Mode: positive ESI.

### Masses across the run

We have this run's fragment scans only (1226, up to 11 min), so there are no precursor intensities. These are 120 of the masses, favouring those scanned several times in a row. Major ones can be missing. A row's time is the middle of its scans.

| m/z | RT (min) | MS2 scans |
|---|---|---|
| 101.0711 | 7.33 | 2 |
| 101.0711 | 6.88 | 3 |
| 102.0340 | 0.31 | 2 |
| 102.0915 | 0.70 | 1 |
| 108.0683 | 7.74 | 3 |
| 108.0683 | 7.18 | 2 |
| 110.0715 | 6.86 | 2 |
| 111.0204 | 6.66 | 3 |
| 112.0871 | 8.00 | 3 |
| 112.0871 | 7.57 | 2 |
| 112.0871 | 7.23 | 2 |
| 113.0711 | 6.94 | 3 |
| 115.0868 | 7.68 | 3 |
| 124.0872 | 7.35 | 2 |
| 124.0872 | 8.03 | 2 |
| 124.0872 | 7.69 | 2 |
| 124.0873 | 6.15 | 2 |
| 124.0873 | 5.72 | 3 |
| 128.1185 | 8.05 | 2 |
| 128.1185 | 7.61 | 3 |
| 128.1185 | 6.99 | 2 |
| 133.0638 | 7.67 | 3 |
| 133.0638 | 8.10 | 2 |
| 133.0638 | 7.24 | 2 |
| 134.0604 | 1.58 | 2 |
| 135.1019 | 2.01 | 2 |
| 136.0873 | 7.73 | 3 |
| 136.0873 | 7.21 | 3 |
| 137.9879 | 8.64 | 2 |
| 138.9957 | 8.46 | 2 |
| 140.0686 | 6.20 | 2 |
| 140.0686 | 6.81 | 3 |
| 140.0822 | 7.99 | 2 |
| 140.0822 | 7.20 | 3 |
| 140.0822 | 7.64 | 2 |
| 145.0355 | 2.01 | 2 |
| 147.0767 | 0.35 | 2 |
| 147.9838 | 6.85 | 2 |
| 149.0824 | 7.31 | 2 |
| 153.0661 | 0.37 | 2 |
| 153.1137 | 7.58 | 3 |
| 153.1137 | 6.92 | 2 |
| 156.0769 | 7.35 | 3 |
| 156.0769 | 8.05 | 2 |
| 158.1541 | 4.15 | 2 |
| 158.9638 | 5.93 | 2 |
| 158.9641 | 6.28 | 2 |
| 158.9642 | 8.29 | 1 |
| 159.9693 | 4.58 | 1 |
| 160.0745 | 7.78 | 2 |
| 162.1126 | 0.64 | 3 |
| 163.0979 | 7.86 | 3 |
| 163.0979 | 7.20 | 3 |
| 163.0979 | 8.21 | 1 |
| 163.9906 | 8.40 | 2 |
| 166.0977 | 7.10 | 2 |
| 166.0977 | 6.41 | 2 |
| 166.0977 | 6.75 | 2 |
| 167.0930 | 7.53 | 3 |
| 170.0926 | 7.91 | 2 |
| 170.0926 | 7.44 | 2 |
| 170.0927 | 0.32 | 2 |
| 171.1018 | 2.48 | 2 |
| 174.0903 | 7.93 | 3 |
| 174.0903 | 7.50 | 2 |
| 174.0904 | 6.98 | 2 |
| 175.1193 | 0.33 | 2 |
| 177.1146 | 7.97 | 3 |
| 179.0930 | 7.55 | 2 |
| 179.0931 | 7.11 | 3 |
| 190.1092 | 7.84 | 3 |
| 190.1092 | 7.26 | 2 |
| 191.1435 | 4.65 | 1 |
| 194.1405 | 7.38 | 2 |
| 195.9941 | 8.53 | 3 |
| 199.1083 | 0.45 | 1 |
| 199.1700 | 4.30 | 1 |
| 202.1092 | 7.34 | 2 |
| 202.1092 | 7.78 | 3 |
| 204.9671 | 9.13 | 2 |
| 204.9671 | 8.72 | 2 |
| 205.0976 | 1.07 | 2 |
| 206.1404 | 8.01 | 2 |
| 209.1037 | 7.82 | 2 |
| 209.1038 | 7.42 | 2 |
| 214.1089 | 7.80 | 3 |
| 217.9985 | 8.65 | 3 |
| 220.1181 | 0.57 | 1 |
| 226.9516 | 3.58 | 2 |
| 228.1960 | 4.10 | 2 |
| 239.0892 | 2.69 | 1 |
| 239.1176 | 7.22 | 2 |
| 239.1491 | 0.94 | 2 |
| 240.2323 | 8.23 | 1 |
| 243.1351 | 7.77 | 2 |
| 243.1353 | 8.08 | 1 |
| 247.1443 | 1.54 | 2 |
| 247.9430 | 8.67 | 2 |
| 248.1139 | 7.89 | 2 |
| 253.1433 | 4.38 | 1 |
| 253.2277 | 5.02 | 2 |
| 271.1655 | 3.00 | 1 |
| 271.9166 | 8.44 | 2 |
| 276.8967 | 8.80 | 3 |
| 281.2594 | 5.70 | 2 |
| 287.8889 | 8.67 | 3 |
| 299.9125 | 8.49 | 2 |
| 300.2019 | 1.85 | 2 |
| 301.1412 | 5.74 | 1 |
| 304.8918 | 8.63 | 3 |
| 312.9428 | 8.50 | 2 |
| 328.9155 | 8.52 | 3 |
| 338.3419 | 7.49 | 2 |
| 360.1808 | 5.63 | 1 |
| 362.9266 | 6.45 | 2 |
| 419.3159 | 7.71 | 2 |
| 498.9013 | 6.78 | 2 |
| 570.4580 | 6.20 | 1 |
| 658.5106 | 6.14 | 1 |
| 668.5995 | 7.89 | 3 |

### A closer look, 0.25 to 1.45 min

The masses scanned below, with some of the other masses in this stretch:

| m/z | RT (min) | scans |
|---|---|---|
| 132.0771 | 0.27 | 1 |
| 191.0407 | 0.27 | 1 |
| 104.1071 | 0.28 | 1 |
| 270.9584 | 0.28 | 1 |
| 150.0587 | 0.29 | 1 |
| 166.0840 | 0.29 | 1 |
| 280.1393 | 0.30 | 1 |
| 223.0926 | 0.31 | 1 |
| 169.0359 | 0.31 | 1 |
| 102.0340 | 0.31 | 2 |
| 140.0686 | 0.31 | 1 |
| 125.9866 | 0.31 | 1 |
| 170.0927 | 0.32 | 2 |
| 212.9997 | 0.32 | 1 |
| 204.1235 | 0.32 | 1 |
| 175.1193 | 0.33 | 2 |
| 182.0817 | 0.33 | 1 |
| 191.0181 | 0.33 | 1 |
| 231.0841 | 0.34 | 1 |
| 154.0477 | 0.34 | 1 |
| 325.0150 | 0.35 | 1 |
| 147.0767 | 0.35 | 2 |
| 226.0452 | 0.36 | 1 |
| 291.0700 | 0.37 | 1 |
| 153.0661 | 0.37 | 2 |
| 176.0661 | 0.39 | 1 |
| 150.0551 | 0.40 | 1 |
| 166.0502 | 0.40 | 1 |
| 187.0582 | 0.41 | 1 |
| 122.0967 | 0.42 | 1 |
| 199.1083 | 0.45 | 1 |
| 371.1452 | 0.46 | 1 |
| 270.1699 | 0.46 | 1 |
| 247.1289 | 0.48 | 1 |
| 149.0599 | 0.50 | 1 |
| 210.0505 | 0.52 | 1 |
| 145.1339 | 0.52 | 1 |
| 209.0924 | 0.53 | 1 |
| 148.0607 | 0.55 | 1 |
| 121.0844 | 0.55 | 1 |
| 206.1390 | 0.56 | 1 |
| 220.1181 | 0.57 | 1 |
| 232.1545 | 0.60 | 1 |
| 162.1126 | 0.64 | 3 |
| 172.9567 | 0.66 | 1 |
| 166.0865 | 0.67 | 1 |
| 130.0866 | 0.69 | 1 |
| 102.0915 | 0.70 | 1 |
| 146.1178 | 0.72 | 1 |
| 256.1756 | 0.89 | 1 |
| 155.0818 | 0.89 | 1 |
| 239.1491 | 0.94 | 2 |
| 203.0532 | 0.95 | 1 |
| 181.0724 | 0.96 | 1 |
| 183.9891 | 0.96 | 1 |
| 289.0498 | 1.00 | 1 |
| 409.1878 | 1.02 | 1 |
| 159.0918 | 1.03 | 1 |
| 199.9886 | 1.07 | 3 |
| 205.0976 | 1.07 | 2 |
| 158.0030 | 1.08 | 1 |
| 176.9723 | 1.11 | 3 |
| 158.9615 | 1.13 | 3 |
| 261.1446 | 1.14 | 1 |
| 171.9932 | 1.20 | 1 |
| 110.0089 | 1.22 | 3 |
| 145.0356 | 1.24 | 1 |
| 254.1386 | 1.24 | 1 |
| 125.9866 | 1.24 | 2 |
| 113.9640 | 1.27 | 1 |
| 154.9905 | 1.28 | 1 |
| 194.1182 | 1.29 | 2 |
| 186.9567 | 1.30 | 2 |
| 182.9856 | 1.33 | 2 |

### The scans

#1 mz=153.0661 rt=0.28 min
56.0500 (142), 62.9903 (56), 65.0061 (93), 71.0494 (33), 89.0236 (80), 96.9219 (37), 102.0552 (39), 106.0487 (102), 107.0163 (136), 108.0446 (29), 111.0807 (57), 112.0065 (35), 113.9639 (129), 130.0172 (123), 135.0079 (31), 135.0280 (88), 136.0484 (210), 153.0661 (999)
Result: Likely formula C7H8N2O2 ([M+H]+, ion C7H9N2O2+).

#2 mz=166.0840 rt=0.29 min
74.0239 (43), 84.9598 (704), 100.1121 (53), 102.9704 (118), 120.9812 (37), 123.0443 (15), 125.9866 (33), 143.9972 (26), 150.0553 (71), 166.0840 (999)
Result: Composition C7H13NNaO2+; not identified further. This ion alone may not settle the call.

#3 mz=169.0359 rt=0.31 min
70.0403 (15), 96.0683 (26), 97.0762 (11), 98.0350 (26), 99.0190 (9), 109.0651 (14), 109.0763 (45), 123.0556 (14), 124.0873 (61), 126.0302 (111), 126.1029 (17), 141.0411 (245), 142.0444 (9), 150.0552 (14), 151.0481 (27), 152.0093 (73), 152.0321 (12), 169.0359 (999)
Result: Likely Uric acid, O=c1[nH]c(=O)c2[nH]c(O)nc2[nH]1 (C5H4N4O3, [M+H]+). (p = 0.86). Likely class: Imidazopyrimidines.
Possible structures for C5H4N4O3 [M+H]+ (probability):
- Uric acid, O=c1[nH]c(=O)c2[nH]c(O)nc2[nH]1 86%
- 2,4-dihydro-1H-pyrazolo[4,3-d]pyrimidine-3,5,7-trione, O=c1[nH]c(=O)c2[nH][nH]c(=O)c2[nH]1 4%
- something else 10%
Peak assignments:
- 98.0350 C3H4N3O+ (loss of C2HNO2)
- 126.0302 C4H4N3O2+ (loss of HNCO)
- 141.0411 C4H5N4O2+ (loss of CO)
- 169.0359 C5H5N4O3+ precursor

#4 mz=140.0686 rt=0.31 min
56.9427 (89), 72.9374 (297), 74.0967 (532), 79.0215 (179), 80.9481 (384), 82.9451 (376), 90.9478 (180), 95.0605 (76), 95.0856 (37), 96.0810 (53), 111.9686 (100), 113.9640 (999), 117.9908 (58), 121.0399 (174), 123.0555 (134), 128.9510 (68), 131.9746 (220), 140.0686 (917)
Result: Likely inorganic or metal-containing ion. This scan alone may not settle the call. (p = 0.78)

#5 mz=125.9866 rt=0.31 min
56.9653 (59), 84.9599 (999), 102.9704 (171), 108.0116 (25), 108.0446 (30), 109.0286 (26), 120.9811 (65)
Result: Probably not a sample metabolite as such: calcium adduct ion, CaC3H4NO2+. (p = 0.65)

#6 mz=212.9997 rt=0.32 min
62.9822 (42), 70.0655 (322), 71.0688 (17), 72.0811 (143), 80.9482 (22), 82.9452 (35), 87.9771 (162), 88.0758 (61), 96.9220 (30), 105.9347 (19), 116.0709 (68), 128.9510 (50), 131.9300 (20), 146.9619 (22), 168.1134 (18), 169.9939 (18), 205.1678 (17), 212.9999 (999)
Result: Appears at about the same time as scan 3, and together they fit one molecule, C5H4N4O3, as [M+H]+ there and [M+2Na-H]+ here. Going by this scan only: Likely inorganic or metal-containing ion. This scan alone may not settle the call. (p = 0.78)

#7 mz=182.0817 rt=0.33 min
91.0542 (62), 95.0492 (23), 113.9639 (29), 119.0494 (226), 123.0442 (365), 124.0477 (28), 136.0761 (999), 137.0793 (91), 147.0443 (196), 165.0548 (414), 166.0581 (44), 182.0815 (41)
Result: Putatively Tyrosine (C9H11NO3, [M+H]+): c1cc(CC(N)C(=O)O)ccc1O Regioisomers cannot be ruled out by MS2.
Peak assignments:
- 91.0542 C7H7+ (loss of C2H5NO3)
- 95.0492 C6H7O+ (loss of C3H5NO2)
- 119.0494 C8H7O+ (loss of CH5NO2)
- 123.0442 C7H7O2+ (loss of C2H5NO)
- 136.0761 C8H10NO+ (loss of CH2O2)
- 147.0443 C9H7O2+ (loss of H2O + NH3)
- 165.0548 C9H9O3+ (loss of NH3)
- 182.0815 C9H12NO3+ precursor

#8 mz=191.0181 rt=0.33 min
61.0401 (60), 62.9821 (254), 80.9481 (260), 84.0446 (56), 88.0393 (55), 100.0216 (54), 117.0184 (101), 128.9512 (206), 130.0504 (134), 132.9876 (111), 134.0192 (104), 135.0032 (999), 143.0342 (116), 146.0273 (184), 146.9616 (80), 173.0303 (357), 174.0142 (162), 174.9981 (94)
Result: Elutes with scan 3, and together they fit one molecule, C5H4N4O3, as [M+H]+ there and [M+Na]+ here. That would make the ion C5H4N4NaO3+.

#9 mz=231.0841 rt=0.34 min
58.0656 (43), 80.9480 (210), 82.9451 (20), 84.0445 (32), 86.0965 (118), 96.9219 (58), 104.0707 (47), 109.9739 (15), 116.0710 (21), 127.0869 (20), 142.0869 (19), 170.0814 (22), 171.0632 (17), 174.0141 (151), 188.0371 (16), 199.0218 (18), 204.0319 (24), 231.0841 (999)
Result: Low-mass fragments fit 127.0869 C6H11N2O+, 84.0445 C4H6NO+, 58.0656 C3H8N+.

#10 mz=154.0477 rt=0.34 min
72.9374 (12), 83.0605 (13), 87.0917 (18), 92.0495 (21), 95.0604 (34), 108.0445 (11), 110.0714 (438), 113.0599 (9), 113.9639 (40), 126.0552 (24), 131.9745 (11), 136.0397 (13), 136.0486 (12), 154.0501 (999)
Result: Unassigned.

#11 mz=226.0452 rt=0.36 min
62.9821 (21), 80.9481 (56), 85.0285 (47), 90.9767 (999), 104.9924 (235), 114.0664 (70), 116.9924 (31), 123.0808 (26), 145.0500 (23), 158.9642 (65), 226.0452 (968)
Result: Comes out with scan 7, and the two masses fit one molecule, C9H11NO3, as [M+H]+ there and [M+2Na-H]+ here. Going by this scan only: Likely inorganic or metal-containing ion. (p = 0.80)

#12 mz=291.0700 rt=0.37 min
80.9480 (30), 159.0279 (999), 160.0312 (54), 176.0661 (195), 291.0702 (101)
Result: Likely Inosine, O=c1nc[nH]c2c1ncn2C1OC(CO)C(O)C1O (C10H12N4O5, [M+Na]+). (p = 0.83). Likely class: Purine nucleosides.
Possible structures for C10H12N4O5 [M+Na]+ (probability):
- Inosine, O=c1nc[nH]c2c1ncn2C1OC(CO)C(O)C1O 83%
- Allopurinol riboside, OCC1OC(n2ncc3c(O)ncnc32)C(O)C1O 3%
- something else 14%
Peak assignments:
- 159.0279 C5H4N4NaO+
- 176.0661 C5H10N3O4+
- 291.0702 C10H12N4NaO5+ precursor

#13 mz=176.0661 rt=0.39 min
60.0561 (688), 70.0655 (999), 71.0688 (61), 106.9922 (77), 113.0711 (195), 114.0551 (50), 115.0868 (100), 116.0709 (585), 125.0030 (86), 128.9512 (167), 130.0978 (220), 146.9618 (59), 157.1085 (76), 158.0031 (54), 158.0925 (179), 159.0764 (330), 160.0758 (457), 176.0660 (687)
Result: Composition C5H10N3O4+; not identified further. This scan alone may not settle the call.

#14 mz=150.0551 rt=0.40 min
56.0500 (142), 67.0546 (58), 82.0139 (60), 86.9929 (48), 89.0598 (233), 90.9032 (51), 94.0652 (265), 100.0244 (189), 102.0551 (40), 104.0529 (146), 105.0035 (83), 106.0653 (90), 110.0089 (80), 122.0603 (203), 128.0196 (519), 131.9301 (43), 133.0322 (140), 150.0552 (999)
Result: Composition C8H8NO2+; not identified further.

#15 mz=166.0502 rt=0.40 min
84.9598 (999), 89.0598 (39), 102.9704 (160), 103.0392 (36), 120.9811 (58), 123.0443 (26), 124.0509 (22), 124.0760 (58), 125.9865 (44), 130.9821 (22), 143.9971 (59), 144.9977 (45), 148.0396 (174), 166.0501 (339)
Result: Probably not a sample metabolite as such: calcium adduct ion, CaC2H12N3O3+. (p = 0.59)

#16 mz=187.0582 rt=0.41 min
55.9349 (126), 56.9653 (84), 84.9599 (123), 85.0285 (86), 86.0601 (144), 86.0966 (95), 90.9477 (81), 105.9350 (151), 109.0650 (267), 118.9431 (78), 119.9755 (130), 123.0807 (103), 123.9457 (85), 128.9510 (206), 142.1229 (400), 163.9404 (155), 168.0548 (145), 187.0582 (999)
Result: Low-mass fragments fit 85.0285 C4H5O2+.

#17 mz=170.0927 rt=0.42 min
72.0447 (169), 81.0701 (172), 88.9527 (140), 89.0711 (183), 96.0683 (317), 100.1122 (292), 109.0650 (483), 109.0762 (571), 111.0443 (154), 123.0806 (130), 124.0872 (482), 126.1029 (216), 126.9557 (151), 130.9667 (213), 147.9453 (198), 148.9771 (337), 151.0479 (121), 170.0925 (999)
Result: Likely formula C7H11N3O2 ([M+H]+, ion C7H12N3O2+).

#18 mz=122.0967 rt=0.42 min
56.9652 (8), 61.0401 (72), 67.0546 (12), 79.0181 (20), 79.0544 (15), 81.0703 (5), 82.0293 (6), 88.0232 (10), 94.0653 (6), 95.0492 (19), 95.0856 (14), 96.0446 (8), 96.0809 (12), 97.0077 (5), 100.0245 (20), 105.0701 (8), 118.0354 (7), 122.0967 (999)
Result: Best ion formula, uncertain: C8H12N+. This scan alone may not settle the call.

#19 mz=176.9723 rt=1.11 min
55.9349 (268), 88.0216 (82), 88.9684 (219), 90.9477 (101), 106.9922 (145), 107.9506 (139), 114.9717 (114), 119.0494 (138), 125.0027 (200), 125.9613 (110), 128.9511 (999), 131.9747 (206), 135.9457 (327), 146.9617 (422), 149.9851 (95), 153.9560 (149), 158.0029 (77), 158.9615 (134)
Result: Likely inorganic or metal-containing ion. (p = 0.80)

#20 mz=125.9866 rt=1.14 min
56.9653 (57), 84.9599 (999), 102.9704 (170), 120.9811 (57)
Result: Probably not a sample metabolite as such: calcium adduct ion, CaC3H4NO2+. (p = 0.65)

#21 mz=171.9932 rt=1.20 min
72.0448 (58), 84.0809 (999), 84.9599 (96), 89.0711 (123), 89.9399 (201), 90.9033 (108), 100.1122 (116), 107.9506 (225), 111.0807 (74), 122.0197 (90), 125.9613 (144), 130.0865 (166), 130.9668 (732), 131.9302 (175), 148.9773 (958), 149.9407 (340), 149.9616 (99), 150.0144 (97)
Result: Probably not a sample metabolite as such: iron adduct ion, FeC4H8N2O2+. This scan alone may not settle the call. (p = 0.92)

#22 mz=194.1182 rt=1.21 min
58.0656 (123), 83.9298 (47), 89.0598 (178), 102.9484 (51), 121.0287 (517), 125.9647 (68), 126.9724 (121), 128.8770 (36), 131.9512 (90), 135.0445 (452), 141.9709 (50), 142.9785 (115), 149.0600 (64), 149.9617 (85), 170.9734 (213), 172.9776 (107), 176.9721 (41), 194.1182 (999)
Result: Likely formula C11H15NO2 ([M+H]+, ion C11H16NO2+). This scan alone may not settle the call. (p = 0.78).
Peak assignments:
- 58.0656 C3H8N+
- 121.0287 C7H5O2+ (loss of C4H11N)
- 135.0445 C8H7O2+ (loss of C3H9N)
- 149.0600 C9H9O2+ (loss of C2H7N)
- 194.1182 C11H16NO2+ precursor

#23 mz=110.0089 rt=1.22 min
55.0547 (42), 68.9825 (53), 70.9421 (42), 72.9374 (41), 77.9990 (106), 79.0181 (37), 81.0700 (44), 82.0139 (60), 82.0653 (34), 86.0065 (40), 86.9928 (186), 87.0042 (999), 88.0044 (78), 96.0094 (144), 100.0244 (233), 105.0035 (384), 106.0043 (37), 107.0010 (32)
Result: Probably not a sample metabolite as such: magnesium adduct ion, MgC3H4NO2+. (p = 0.94)

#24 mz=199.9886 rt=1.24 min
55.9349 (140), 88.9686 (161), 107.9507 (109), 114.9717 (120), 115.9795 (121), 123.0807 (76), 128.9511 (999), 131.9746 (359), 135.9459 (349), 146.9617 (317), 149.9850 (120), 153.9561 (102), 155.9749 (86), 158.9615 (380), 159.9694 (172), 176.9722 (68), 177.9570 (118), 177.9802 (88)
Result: Likely inorganic or metal-containing ion. (p = 0.80)

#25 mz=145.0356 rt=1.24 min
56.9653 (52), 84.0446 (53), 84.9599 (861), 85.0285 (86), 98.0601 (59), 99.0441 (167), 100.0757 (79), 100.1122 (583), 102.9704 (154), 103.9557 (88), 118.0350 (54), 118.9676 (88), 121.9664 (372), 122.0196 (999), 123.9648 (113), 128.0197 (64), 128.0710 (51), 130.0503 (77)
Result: Low-mass fragments fit 99.0441 C5H7O2+, 85.0285 C4H5O2+, 84.0446 C4H6NO+.

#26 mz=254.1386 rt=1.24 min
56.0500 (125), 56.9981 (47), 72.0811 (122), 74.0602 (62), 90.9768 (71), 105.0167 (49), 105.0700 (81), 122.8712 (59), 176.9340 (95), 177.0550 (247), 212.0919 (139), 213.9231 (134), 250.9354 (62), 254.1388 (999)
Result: Likely formula C13H19NO4 ([M+H]+, ion C13H20NO4+). (p = 0.71).
Possible structures for C13H19NO4 [M+H]+ (probability):
- CC(C)NCC(O)COc1cccc(C(=O)O)c1 (in silico) 13%
- something else 87%
Peak assignments:
- 56.0500 C3H6N+
- 56.9981 C2HO2+
- 72.0811 C4H10N+
- 74.0602 C3H8NO+
- 105.0700 C8H9+
- 177.0550 C10H9O3+
- 212.0919 C10H14NO4+ (loss of C3H6)
- 254.1388 C13H20NO4+ precursor

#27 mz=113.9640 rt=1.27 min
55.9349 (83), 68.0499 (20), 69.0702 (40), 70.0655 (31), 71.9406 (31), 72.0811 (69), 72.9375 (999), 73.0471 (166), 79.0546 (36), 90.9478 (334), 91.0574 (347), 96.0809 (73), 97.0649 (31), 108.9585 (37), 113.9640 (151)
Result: Probably not a sample metabolite as such: iron adduct ion, FeC2H4NO+. (p = 0.97)

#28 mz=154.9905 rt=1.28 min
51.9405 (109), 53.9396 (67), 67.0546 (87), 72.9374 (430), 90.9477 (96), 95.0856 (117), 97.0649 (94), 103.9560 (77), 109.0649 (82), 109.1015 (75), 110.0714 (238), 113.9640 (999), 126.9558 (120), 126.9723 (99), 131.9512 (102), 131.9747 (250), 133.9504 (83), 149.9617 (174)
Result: Likely inorganic or metal-containing ion. (p = 0.80)

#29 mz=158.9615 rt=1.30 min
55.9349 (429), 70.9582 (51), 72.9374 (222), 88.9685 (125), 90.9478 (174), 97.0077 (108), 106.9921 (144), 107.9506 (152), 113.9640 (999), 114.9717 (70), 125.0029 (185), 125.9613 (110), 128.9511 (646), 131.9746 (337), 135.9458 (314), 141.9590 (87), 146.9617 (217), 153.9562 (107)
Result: Likely salt cluster ion. (p = 0.80)

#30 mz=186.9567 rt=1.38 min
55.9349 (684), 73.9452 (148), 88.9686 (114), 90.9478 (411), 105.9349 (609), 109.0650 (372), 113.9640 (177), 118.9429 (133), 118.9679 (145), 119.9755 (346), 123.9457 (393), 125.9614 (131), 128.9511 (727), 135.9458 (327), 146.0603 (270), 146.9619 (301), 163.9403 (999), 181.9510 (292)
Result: Likely inorganic or metal-containing ion. (p = 0.80)

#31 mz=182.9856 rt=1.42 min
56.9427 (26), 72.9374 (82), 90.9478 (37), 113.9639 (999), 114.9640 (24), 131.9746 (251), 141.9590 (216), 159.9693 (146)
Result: Likely inorganic or metal-containing ion. (p = 0.80)

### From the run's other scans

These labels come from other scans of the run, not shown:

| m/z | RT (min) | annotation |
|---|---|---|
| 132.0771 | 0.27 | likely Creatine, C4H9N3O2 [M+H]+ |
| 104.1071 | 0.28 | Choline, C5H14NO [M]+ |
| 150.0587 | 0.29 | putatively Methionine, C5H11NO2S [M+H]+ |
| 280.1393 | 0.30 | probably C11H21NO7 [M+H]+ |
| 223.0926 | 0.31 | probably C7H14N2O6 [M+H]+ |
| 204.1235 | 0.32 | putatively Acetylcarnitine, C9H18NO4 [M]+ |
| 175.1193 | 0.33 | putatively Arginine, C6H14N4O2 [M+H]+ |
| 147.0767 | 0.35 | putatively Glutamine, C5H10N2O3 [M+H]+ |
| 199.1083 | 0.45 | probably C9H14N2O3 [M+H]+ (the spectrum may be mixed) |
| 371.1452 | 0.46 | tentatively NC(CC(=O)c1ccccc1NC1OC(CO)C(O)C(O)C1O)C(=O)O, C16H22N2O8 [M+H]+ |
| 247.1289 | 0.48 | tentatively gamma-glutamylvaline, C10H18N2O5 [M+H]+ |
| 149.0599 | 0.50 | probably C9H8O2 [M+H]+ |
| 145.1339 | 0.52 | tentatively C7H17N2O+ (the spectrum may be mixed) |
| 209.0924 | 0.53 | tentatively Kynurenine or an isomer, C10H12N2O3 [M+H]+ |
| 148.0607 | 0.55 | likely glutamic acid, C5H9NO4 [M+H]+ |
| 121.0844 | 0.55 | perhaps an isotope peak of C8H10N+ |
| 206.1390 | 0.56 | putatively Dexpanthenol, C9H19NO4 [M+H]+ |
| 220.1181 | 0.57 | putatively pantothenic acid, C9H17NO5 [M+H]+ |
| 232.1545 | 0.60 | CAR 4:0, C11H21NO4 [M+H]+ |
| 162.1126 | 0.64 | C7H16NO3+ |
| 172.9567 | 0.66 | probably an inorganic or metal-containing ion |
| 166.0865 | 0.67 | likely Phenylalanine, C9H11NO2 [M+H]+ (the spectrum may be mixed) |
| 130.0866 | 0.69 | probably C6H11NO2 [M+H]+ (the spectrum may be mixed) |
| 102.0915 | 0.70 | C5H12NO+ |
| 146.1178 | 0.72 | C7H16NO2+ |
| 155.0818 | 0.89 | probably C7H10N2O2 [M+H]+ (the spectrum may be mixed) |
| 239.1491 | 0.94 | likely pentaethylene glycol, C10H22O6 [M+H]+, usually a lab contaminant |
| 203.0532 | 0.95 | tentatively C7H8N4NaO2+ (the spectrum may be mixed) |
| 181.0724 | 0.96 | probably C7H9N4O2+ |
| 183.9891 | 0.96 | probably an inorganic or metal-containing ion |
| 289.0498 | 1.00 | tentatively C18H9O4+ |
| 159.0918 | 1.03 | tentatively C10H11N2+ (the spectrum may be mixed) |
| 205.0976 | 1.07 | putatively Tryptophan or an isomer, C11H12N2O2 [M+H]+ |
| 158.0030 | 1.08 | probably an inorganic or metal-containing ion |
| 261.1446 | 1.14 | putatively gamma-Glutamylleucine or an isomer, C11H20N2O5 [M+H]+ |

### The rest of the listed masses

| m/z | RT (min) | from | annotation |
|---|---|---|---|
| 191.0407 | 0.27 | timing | probably [M+2Na-H]+ of the molecule that gives 147.0767 (putatively Glutamine) |
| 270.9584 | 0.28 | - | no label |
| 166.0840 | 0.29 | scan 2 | probably C7H13NNaO2+ |
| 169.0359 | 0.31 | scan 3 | likely Uric acid, C5H4N4O3 [M+H]+ |
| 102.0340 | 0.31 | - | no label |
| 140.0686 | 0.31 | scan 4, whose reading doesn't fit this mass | no label |
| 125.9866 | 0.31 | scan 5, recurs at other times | probably a calcium adduct ion (perhaps background, or a peak's tail) |
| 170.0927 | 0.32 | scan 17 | probably C7H11N3O2 [M+H]+ |
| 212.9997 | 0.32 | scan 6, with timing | probably [M+2Na-H]+ of the molecule that gives 169.0359 (likely Uric acid) |
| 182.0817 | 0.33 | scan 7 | putatively Tyrosine, C9H11NO3 [M+H]+ |
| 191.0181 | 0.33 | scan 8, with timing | probably [M+Na]+ of the molecule that gives 169.0359 (likely Uric acid) |
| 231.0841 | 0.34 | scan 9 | no label |
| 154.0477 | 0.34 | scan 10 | no label |
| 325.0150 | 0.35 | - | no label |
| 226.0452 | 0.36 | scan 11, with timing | probably [M+2Na-H]+ of the molecule that gives 182.0817 (putatively Tyrosine) |
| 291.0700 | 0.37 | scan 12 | likely Inosine, C10H12N4O5 [M+Na]+ |
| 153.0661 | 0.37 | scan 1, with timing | probably [M+H-NH3]+ of the molecule that gives 170.0927 (C7H11N3O2) |
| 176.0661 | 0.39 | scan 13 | probably C5H10N3O4+ |
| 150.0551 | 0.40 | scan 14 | probably C8H8NO2+ |
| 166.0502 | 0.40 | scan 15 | probably a calcium adduct ion |
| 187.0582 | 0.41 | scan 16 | no label |
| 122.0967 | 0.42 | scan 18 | tentatively C8H12N+ |
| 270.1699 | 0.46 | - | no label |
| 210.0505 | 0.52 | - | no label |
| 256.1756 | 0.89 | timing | probably [M+NH4]+ of the molecule that gives 239.1491 (likely pentaethylene glycol), usually a lab contaminant |
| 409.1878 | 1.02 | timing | probably [2M+H]+ of the molecule that gives 205.0976 (putatively Tryptophan or an isomer) |
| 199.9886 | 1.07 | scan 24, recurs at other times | probably an inorganic or metal-containing ion (perhaps background, or a peak's tail) |
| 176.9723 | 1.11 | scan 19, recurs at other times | probably an inorganic or metal-containing ion (perhaps background, or a peak's tail) |
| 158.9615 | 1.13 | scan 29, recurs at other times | probably a salt cluster ion (perhaps background, or a peak's tail) |
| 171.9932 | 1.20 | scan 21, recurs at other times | probably an iron adduct ion (perhaps background, or a peak's tail) |
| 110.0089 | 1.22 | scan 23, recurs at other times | probably a magnesium adduct ion (perhaps background, or a peak's tail) |
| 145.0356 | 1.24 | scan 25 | no label |
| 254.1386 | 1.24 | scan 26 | probably C13H19NO4 [M+H]+ |
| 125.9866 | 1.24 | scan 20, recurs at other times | probably a calcium adduct ion (perhaps background, or a peak's tail) |
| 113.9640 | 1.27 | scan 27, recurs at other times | probably an iron adduct ion (perhaps background, or a peak's tail) |
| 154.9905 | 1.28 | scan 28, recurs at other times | probably an inorganic or metal-containing ion (perhaps background, or a peak's tail) |
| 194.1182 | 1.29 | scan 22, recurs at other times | probably C11H15NO2 [M+H]+ (perhaps background, or a peak's tail) |
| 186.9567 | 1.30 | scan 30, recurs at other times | probably an inorganic or metal-containing ion (perhaps background, or a peak's tail) |
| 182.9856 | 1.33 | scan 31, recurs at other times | probably an inorganic or metal-containing ion (perhaps background, or a peak's tail) |

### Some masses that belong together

- At 0.31 min, 3 masses probably come from one molecule, likely Uric acid (C5H4N4O3): 169.0359 [M+H]+, 191.0181 [M+Na]+ and 212.9997 [M+2Na-H]+.
- At 0.32 min, 2 masses probably come from one molecule, C7H11N3O2: 170.0927 [M+H]+ and 153.0661 [M+H-NH3]+.
- At 0.33 min, 2 masses probably come from one molecule, putatively Tyrosine (C9H11NO3): 182.0817 [M+H]+ and 226.0452 [M+2Na-H]+.
- At 0.35 min, 2 masses probably come from one molecule, putatively Glutamine (C5H10N2O3): 147.0767 [M+H]+ and 191.0407 [M+2Na-H]+.
- At 0.94 min, 2 masses probably come from one molecule, likely pentaethylene glycol (C10H22O6), usually a lab contaminant: 239.1491 [M+H]+ and 256.1756 [M+NH4]+.
- At 1.07 min, 2 masses probably come from one molecule, putatively Tryptophan or an isomer (C11H12N2O2): 205.0976 [M+H]+ and 409.1878 [2M+H]+.